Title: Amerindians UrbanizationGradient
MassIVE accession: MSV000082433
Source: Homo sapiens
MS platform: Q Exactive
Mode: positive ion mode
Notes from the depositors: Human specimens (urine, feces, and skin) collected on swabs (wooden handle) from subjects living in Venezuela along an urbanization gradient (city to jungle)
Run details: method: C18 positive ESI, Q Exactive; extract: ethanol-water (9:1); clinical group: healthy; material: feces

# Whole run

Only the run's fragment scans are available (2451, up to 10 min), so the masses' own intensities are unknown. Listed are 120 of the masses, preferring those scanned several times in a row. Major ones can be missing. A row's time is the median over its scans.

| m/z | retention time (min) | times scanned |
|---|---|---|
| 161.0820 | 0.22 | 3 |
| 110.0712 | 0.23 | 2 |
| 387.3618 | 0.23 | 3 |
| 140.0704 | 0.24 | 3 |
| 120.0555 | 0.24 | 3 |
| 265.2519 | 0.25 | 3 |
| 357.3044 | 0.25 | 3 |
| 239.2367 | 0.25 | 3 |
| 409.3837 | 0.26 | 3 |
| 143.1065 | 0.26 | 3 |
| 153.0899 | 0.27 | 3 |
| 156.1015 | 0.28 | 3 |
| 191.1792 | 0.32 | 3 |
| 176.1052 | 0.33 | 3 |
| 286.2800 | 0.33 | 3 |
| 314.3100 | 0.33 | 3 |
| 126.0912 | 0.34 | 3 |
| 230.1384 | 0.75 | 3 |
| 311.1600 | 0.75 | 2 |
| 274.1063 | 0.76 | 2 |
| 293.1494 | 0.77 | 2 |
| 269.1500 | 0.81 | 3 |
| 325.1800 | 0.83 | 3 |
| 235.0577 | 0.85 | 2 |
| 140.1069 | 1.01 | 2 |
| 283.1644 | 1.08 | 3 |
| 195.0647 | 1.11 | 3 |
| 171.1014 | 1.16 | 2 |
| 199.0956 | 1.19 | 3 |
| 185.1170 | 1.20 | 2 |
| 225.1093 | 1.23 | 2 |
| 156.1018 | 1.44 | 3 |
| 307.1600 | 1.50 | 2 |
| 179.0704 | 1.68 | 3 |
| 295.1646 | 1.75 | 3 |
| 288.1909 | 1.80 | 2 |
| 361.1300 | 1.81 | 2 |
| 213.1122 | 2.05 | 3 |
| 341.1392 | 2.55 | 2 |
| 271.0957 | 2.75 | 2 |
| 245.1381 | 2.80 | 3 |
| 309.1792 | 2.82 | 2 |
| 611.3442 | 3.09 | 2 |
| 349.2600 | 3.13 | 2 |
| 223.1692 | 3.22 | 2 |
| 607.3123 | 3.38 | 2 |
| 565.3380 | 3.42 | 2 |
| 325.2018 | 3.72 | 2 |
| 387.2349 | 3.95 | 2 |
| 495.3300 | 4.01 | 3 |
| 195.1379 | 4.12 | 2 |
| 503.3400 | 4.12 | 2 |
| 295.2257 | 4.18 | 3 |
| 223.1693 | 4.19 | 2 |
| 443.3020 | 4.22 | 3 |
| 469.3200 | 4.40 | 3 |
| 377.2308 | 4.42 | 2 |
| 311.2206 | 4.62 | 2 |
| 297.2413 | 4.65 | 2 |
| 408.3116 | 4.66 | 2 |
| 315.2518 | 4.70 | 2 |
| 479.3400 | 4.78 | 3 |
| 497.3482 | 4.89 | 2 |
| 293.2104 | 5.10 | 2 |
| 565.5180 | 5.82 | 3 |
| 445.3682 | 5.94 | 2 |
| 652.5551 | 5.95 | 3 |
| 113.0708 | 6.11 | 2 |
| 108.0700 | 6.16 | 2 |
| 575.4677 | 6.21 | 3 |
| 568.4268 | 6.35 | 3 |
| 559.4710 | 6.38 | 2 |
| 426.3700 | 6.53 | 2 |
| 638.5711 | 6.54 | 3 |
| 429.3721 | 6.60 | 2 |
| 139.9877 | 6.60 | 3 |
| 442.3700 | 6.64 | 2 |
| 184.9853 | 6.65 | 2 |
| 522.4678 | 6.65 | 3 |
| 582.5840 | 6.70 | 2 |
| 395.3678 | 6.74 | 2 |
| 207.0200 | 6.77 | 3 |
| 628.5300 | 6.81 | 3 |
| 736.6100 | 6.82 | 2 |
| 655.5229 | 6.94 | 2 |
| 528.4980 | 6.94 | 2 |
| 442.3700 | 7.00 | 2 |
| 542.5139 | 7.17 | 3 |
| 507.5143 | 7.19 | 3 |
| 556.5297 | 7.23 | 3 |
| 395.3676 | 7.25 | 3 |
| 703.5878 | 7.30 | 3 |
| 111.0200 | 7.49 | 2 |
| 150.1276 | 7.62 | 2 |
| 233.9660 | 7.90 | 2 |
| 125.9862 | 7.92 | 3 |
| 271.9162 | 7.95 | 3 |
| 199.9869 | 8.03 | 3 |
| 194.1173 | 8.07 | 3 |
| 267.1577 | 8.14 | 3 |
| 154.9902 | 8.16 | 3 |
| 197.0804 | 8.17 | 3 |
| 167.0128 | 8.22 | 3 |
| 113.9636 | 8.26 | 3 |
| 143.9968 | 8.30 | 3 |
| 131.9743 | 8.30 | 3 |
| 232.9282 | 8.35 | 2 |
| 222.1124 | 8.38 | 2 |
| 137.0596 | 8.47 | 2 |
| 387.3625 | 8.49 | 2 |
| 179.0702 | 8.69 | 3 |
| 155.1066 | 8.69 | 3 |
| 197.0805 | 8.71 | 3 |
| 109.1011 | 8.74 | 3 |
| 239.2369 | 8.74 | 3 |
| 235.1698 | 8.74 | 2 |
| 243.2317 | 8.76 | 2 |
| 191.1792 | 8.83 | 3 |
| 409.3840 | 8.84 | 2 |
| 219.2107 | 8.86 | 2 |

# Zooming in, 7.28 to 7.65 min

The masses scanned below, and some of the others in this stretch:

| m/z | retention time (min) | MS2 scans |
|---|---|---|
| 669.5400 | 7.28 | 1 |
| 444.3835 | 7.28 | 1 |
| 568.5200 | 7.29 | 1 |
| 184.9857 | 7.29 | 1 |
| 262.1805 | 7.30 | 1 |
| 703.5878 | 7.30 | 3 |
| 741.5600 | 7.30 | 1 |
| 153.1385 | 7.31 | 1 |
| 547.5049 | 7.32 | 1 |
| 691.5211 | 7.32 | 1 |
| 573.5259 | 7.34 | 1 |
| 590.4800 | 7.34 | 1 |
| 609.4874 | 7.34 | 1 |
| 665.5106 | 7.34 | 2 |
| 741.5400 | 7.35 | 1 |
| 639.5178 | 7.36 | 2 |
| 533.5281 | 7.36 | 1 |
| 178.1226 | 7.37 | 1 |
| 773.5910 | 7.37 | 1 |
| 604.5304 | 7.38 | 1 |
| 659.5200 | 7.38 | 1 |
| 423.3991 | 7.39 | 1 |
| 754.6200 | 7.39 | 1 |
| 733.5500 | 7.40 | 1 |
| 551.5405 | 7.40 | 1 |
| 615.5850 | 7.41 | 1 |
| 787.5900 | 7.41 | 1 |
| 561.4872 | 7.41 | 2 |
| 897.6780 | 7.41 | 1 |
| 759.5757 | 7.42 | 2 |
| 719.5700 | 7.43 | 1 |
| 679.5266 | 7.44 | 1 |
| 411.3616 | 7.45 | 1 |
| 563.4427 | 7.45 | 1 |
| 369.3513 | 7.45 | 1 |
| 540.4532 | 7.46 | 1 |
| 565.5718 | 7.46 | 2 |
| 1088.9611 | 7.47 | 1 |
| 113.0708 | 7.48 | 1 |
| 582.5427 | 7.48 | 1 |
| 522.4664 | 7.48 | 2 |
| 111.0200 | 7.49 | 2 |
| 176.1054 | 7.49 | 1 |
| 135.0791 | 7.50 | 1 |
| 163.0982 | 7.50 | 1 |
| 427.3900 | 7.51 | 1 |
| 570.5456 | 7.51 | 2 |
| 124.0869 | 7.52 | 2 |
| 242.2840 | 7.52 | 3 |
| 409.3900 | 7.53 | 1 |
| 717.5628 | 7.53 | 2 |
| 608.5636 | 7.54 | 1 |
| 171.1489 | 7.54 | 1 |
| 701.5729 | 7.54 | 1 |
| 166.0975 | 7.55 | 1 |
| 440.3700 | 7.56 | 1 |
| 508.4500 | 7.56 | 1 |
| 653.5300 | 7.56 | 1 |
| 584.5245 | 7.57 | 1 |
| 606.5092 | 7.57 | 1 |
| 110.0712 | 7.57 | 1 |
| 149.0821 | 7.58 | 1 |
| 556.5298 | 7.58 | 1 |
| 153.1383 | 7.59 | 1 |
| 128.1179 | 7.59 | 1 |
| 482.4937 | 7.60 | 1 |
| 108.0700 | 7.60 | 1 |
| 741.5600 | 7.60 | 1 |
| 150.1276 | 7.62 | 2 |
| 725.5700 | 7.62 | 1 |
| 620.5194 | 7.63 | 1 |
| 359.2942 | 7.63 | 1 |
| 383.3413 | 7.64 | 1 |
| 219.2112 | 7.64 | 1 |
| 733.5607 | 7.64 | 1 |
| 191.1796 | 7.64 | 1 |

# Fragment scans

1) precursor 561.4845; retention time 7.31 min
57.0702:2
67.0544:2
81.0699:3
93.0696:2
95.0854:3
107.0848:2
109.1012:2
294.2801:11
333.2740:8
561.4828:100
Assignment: Low-mass fragments fit 109.1012 C8H13+, 95.0854 C7H11+, 81.0699 C6H9+, 67.0544 C5H7+, 57.0702 C4H9+. No formula scored well. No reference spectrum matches.

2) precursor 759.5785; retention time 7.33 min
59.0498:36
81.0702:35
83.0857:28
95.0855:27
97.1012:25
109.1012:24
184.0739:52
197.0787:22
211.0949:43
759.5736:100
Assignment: Low-mass fragments fit 97.1012 C7H13+, 95.0855 C7H11+, 83.0857 C6H11+, 81.0702 C6H9+, 59.0498 C3H7O+. No formula scored well. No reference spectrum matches.

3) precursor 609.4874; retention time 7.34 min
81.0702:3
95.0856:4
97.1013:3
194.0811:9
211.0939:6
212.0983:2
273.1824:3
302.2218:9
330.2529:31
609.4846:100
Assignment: A weak lead: FA 36:5;O2 ethyl ester, C38H66O4, [M+Na]+. This ion alone may not settle the call.

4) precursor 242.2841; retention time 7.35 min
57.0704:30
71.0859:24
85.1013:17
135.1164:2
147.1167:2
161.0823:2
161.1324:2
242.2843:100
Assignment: Composition C16H36N+; not identified further.

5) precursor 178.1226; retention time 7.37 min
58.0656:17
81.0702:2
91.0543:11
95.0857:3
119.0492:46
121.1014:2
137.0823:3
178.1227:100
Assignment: Composition C11H16NO+; not identified further.
Chance of each structure for C11H16NO [M]+:
- (3-formylphenyl)methyl-trimethylazanium, C[N+](C)(C)Cc1cccc(C=O)c1 0.18
- (2-formylphenyl)methyl-trimethylazanium, C[N+](C)(C)Cc1ccccc1C=O 0.18
- trimethyl(phenacyl)azanium, C[N+](C)(C)CC(=O)c1ccccc1 0.16
- (4-formylphenyl)methyl-trimethylazanium, C[N+](C)(C)Cc1ccc(C=O)cc1 0.04
- other 0.44

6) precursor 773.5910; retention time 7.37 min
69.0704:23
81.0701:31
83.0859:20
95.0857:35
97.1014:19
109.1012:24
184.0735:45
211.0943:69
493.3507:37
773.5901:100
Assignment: Low-mass fragments fit 109.1012 C8H13+, 95.0857 C7H11+, 83.0859 C6H11+, 81.0701 C6H9+, 69.0704 C5H9+. No formula scored well. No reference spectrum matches.

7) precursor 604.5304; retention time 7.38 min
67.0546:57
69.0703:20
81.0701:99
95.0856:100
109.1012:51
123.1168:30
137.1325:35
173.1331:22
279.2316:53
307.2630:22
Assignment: Elutes with scan 3, and the two masses fit one molecule, C38H66O4, as [M+Na]+ there and [M+NH4]+ here. The ion is then C38H70NO4+.

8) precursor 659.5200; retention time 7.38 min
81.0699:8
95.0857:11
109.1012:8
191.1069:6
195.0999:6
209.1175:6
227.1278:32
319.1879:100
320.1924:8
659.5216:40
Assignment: Likely formula C39H72O6 ([M+Na]+, ion C39H72NaO6+). A better scan would help confirm this.
Chance of each structure for C39H72O6 [M+Na]+:
- CCCCCCC(O)CC=CCCCCCCCC(=O)OCCCOC(=O)CCCCCCCC=CCC(O)CCCCCC 0.09
- CCCCCCCCC1OC1CCCCCCCC(=O)OCC(C)OC(=O)CCCCCCCC1OC1CCCCCCCC 0.04
- other 0.87

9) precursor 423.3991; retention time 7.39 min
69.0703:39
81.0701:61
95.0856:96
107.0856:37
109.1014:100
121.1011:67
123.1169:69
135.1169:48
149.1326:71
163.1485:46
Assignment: Low-mass fragments fit 149.1326 C11H17+, 123.1169 C9H15+, 109.1014 C8H13+, 95.0856 C7H11+, 81.0701 C6H9+. No formula scored well. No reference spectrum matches.

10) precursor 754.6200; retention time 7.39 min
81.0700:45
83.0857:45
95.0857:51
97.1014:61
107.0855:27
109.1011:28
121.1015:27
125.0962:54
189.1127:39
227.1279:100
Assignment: Tentative formulas, best first: C44H84NO8+ 0.56. Top candidate: [M+H]+ of C44H83NO8. Assuming C44H84NO8+: fragment formulas: 227.1279 C12H19O4+, 125.0962 C8H13O+, 97.1014 C7H13+, 95.0857 C7H11+, 83.0857 C6H11+, 81.0700 C6H9+. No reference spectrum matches.

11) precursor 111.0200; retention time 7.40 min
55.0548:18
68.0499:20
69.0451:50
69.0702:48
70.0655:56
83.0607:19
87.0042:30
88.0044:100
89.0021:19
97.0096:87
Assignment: No formula scored well. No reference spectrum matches.

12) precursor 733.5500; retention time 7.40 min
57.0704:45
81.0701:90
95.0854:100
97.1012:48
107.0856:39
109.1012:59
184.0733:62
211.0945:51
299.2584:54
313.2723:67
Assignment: Ion formula probably C39H78N2O8P+. A better scan would help confirm this.

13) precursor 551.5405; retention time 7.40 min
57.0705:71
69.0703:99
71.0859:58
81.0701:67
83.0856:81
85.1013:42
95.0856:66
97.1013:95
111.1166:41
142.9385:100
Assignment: Ion formula probably C36H71O3+. This ion alone may not settle the call.

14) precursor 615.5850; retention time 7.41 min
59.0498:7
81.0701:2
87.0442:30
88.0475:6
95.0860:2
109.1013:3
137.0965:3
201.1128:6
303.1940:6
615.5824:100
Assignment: Low-mass fragments fit 109.1013 C8H13+, 95.0860 C7H11+, 87.0442 C4H7O2+, 81.0701 C6H9+, 59.0498 C3H7O+. Tentative formulas, best first: C40H75N2O2+ 0.12. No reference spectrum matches.

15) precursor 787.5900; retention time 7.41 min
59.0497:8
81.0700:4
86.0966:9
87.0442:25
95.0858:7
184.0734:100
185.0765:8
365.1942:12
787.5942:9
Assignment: Low-mass fragments fit 95.0858 C7H11+, 87.0442 C4H7O2+, 86.0966 C5H12N+, 59.0497 C3H7O+. No formula scored well. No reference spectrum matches.

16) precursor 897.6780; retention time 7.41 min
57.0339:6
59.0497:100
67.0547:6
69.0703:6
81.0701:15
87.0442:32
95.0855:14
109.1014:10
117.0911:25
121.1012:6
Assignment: Low-mass fragments fit 109.1014 C8H13+, 95.0855 C7H11+, 87.0442 C4H7O2+, 81.0701 C6H9+, 59.0497 C3H7O+. No formula scored well. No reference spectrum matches.

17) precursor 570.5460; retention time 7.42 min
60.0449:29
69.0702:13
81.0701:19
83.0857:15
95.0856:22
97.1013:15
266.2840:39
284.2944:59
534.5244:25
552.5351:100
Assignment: Peaks explained: 552.5351 C35H70NO3+, 284.2944 C18H38NO+. Likely formula C35H71NO4 ([M+H]+, ion C35H72NO4+).

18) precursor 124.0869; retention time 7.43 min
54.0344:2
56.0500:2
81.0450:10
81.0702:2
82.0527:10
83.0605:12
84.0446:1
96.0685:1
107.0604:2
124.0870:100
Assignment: Composition C6H10N3+; not identified further.

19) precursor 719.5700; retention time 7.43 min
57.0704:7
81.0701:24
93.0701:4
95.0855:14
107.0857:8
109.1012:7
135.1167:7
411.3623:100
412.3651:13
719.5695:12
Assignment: Likely formula C39H79N2O7P ([M+H]+, ion C39H80N2O7P+). A better scan would help confirm this.

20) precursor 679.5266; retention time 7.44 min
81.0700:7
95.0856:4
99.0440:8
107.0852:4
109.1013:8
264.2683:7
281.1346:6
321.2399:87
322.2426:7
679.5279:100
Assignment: Ion formula probably C42H72NaO5+. This ion alone may not settle the call.

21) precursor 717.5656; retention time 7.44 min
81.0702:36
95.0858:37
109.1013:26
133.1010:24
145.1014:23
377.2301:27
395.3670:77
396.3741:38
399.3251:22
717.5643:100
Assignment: Low-mass fragments fit 145.1014 C11H13+, 109.1013 C8H13+, 95.0858 C7H11+, 81.0702 C6H9+. Tentative formulas, best first: C44H77O7+ 0.62. Top candidate: [M+H]+ of C44H76O7. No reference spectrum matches.

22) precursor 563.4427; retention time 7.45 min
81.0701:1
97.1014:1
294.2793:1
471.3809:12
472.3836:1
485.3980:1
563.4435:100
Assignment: Tentative formulas, best first: C33H59N2O5+ 0.17. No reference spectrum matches.

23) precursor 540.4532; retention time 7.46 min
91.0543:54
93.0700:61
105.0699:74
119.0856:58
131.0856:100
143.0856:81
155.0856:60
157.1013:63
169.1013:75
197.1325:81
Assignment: Low-mass fragments fit 169.1013 C13H13+, 157.1013 C12H13+, 143.0856 C11H11+, 131.0856 C10H11+, 105.0699 C8H9+. Tentative formulas, best first: C39H58N+ 0.17. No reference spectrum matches.

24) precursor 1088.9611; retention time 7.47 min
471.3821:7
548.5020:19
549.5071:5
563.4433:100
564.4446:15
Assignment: Ion formula probably C71H126NO6+. Some main peaks are unassigned, so the spectrum may be mixed.

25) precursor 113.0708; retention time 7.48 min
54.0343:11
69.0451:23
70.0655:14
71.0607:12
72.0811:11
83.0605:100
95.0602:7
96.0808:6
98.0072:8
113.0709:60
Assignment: Precursor loses CH2O to 83.0605, C2H2O to 71.0607, HNCO to 70.0655. Likely formula C5H8N2O ([M+H]+, ion C5H9N2O+).

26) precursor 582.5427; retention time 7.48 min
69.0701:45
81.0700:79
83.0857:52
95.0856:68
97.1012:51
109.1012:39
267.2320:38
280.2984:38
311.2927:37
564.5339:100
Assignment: Ion formula probably C36H72NO4+.

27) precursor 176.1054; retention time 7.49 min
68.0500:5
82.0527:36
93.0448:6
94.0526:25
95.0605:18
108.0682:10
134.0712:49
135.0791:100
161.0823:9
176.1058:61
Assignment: Ion formula probably C11H14NO+. This spectrum alone may not be enough to confirm it.

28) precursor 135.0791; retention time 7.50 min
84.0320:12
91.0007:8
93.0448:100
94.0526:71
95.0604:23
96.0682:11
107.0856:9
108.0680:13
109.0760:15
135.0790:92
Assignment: Precursor loses HCN to 108.0680. Low-mass fragments fit 107.0856 C8H11+, 95.0604 C5H7N2+, 93.0448 C5H5N2+. No formula scored well. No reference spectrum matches.

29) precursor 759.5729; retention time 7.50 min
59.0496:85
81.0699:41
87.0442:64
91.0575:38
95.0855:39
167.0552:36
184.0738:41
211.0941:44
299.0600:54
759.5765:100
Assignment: A weak lead: PC 34:2, C42H80NO8P, [M+H]+. The selected precursor is its M+1 isotope peak.

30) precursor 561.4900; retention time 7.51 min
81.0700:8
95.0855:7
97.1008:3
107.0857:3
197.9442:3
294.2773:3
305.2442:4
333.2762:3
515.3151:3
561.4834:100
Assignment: Low-mass fragments fit 107.0857 C8H11+, 97.1008 C7H13+, 95.0855 C7H11+, 81.0700 C6H9+. No formula scored well. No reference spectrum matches.

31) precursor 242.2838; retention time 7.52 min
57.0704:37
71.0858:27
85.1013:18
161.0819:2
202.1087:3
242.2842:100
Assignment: Composition C16H36N+; not identified further. Class: Organonitrogen compounds.

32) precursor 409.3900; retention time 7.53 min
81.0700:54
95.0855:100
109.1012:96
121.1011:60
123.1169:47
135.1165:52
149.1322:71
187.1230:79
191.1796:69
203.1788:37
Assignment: Low-mass fragments fit 149.1322 C11H17+, 123.1169 C9H15+, 109.1012 C8H13+, 95.0855 C7H11+, 81.0700 C6H9+. No formula scored well. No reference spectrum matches.

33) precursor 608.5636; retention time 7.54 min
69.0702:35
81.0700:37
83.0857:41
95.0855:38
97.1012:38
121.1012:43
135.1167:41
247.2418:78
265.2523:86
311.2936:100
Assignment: Likely formula C38H70O4 ([M+NH4]+, ion C38H74NO4+).
Chance of each structure for C38H70O4 [M+NH4]+:
- Polyoxyethylene dioleate, CCCCCCCCC=CCCCCCCCC(=O)OCCOC(=O)CCCCCCCC=CCCCCCCCC 0.21
- 1-[(Z)-octadec-9-enoyl]oxyethyl (Z)-octadec-9-enoate, CCCCCCCCC=CCCCCCCCC(=O)OC(C)OC(=O)CCCCCCCC=CCCCCCCCC 0.17
- other 0.62

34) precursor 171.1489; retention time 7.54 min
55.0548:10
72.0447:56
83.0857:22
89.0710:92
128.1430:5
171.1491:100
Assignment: Likely formula C9H18N2O ([M+H]+, ion C9H19N2O+).
Chance of each structure for C9H18N2O [M+H]+:
- 3-Cyclohexyl-1,1-dimethylurea, CN(C)C(=O)NC1CCCCC1 0.28
- other 0.72

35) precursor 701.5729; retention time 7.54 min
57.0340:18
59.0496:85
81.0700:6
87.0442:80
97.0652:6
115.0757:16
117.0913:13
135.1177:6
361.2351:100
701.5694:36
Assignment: Low-mass fragments fit 87.0442 C4H7O2+, 81.0700 C6H9+, 59.0496 C3H7O+, 57.0340 C3H5O+. Tentative formulas, best first: C44H77O6+ 0.54. Top candidate: [M+H]+ of C44H76O6. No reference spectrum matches.

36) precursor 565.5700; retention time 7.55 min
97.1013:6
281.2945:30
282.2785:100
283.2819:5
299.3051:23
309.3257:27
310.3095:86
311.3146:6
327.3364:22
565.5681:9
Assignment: [M+H]+ of C36H72N2O2; probably N-[2-(hexadecanoylamino)ethyl]octadecanamide, CCCCCCCCCCCCCCCCCC(=O)NCCNC(=O)CCCCCCCCCCCCCCC or a near isomer. Class: Fatty Acyls.

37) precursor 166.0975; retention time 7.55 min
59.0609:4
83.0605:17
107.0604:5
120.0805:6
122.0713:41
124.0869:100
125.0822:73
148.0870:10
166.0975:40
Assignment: Precursor loses C2H2O to 124.0869. Likely formula C8H11N3O ([M+H]+, ion C8H12N3O+).
Chance of each structure for C8H11N3O [M+H]+:
- N-[(2-methylpyrimidin-4-yl)methyl]acetamide, CC(=O)NCc1ccnc(C)n1 0.05
- CC(=O)Cc1cnc(C)nc1N (in silico) 0.05
- Cc1ncc(CCC=O)c(N)n1 (in silico) 0.03
- other 0.87

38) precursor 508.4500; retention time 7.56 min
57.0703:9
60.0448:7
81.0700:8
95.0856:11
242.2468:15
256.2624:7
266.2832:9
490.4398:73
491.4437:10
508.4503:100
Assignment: Precursor loses H2O to 490.4398. Low-mass fragments fit 95.0856 C7H11+, 81.0700 C6H9+, 60.0448 C2H6NO+, 57.0703 C4H9+. Tentative formulas, best first: C35H58NO+ 0.84; C30H58N3O3+ 0.13. Top candidate: [M+H]+ of C35H57NO. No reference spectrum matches.

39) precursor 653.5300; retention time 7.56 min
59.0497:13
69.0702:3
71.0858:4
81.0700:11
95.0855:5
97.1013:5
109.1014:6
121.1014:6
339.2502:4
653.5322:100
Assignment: Ion formula probably C46H69O2+.
Chance of each structure for C46H68O2 [M+H]+:
- CC(C)=CCCC(C)=CCCC(C)=CCCC(C)=CCCC(C)=CCCC(C)=CCCC(C)=CCCC(C)=CCC1=CC(=O)C=CC1=O 0.29
- other 0.71

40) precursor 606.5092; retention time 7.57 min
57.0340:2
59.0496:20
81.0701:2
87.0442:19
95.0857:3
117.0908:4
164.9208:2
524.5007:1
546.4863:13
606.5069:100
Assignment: Precursor loses C2H4O2 to 546.4863. Ion formula probably C35H69NNaO5+.

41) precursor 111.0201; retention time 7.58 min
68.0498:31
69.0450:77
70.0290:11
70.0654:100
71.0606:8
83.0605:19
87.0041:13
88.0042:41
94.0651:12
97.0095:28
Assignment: No formula scored well. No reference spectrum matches.

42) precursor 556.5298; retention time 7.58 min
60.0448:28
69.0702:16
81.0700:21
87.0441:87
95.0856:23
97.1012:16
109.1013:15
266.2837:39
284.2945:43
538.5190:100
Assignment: Precursor loses H2O to 538.5190. Likely formula C34H69NO4 ([M+H]+, ion C34H70NO4+).

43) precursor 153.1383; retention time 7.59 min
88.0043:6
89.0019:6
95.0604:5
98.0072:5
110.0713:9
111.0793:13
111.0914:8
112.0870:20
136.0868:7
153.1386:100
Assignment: Precursor loses C3H6 to 111.0914. Composition C9H17N2+; not identified further. A better scan would help confirm this.

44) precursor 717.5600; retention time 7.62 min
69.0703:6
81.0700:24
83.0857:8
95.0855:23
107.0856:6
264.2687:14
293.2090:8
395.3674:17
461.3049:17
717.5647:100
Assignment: Low-mass fragments fit 107.0856 C8H11+, 95.0855 C7H11+, 83.0857 C6H11+, 81.0700 C6H9+, 69.0703 C5H9+. No formula scored well. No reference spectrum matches.

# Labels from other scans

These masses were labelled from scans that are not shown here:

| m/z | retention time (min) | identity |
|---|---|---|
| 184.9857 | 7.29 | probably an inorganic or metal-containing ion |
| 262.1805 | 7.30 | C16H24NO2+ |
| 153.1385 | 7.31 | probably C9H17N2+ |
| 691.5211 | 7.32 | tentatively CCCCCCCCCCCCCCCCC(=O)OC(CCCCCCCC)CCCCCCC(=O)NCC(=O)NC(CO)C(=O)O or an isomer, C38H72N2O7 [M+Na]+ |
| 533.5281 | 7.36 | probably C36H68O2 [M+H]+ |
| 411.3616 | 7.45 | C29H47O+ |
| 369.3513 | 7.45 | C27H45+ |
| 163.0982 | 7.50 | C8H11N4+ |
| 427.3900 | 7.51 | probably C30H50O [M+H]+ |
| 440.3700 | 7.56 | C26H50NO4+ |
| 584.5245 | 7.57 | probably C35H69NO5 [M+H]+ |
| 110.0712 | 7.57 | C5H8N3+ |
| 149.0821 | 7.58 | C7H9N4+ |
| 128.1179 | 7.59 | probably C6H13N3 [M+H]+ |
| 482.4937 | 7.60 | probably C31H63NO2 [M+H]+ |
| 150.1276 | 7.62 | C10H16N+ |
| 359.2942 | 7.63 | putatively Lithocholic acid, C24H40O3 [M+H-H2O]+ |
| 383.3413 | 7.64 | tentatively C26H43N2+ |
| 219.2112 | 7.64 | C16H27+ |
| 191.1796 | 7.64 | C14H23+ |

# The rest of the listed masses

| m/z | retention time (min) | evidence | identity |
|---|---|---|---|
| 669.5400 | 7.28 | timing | probably [M+H]+ of the molecule that gives 691.5211 (C38H72N2O7) |
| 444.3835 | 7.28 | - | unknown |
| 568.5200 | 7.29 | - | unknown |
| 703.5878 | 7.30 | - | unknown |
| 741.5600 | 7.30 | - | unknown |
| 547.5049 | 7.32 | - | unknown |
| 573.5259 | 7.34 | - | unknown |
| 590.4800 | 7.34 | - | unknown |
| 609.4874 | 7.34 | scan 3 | tentatively FA 36:5;O2 ethyl ester, C38H66O4 [M+Na]+ |
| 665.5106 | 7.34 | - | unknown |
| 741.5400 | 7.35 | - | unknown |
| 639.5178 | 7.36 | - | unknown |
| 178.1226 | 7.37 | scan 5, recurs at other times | C11H16NO+ (perhaps background, or a peak's tail) |
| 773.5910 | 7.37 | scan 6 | unknown |
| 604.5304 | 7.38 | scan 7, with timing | probably [M+NH4]+ of the molecule that gives 609.4874 (tentatively FA 36:5;O2 ethyl ester) |
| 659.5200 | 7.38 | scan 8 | probably C39H72O6 [M+Na]+ |
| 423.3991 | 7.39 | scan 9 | unknown |
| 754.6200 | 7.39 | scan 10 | unknown |
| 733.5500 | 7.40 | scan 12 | tentatively C39H78N2O8P+ |
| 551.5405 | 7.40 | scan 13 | tentatively C36H71O3+ |
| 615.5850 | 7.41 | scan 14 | unknown |
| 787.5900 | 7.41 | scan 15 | unknown |
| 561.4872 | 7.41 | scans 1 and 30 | unknown |
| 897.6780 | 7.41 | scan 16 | unknown |
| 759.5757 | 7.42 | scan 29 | perhaps an isotope peak of C42H81NO8P+ |
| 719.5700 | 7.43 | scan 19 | probably C39H79N2O7P [M+H]+ |
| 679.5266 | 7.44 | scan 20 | tentatively C42H72NaO5+ |
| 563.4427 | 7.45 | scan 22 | unknown |
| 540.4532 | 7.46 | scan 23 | unknown |
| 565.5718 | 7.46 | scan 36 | likely N-[2-(hexadecanoylamino)ethyl]octadecanamide or an isomer, C36H72N2O2 [M+H]+, usually a lab contaminant |
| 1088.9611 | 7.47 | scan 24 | tentatively C71H126NO6+ (the spectrum may be mixed) |
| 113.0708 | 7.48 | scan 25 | probably C5H8N2O [M+H]+ |
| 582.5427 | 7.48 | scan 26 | tentatively C36H72NO4+ |
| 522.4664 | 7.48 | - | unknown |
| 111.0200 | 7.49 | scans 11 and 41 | unknown |
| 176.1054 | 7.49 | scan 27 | tentatively C11H14NO+ |
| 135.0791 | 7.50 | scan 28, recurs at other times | unknown (perhaps background, or a peak's tail) |
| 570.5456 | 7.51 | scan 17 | probably C35H71NO4 [M+H]+ |
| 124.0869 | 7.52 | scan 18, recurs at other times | C6H10N3+ (perhaps background, or a peak's tail) |
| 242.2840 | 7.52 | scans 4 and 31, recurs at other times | C16H36N+ (perhaps background, or a peak's tail) |
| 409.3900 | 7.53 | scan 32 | unknown |
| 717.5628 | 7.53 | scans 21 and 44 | unknown |
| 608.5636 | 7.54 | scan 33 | probably C38H70O4 [M+NH4]+ |
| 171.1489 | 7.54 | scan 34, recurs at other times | probably C9H18N2O [M+H]+ (perhaps background, or a peak's tail) |
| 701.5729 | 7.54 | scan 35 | unknown |
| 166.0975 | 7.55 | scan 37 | probably C8H11N3O [M+H]+ |
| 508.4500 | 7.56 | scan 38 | unknown |
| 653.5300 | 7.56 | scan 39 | tentatively C46H69O2+ |
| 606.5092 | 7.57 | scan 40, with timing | probably [M+Na]+ of the molecule that gives 584.5245 (C35H69NO5) |
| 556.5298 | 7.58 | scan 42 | probably C34H69NO4 [M+H]+ |
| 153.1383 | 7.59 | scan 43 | probably C9H17N2+ |
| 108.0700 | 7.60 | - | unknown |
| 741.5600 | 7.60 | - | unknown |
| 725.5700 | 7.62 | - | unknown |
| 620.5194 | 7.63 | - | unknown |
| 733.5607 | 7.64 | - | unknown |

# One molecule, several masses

- At 7.32 min, 2 masses probably come from one molecule, tentatively CCCCCCCCCCCCCCCCC(=O)OC(CCCCCCCC)CCCCCCC(=O)NCC(=O)NC(CO)C(=O)O or an isomer (C38H72N2O7): 691.5211 [M+Na]+ and 669.5400 [M+H]+.
- At 7.34 min, 2 masses probably come from one molecule, tentatively FA 36:5;O2 ethyl ester (C38H66O4): 609.4874 [M+Na]+ and 604.5304 [M+NH4]+.
- At 7.57 min, 2 masses probably come from one molecule, C35H69NO5: 584.5245 [M+H]+ and 606.5092 [M+Na]+.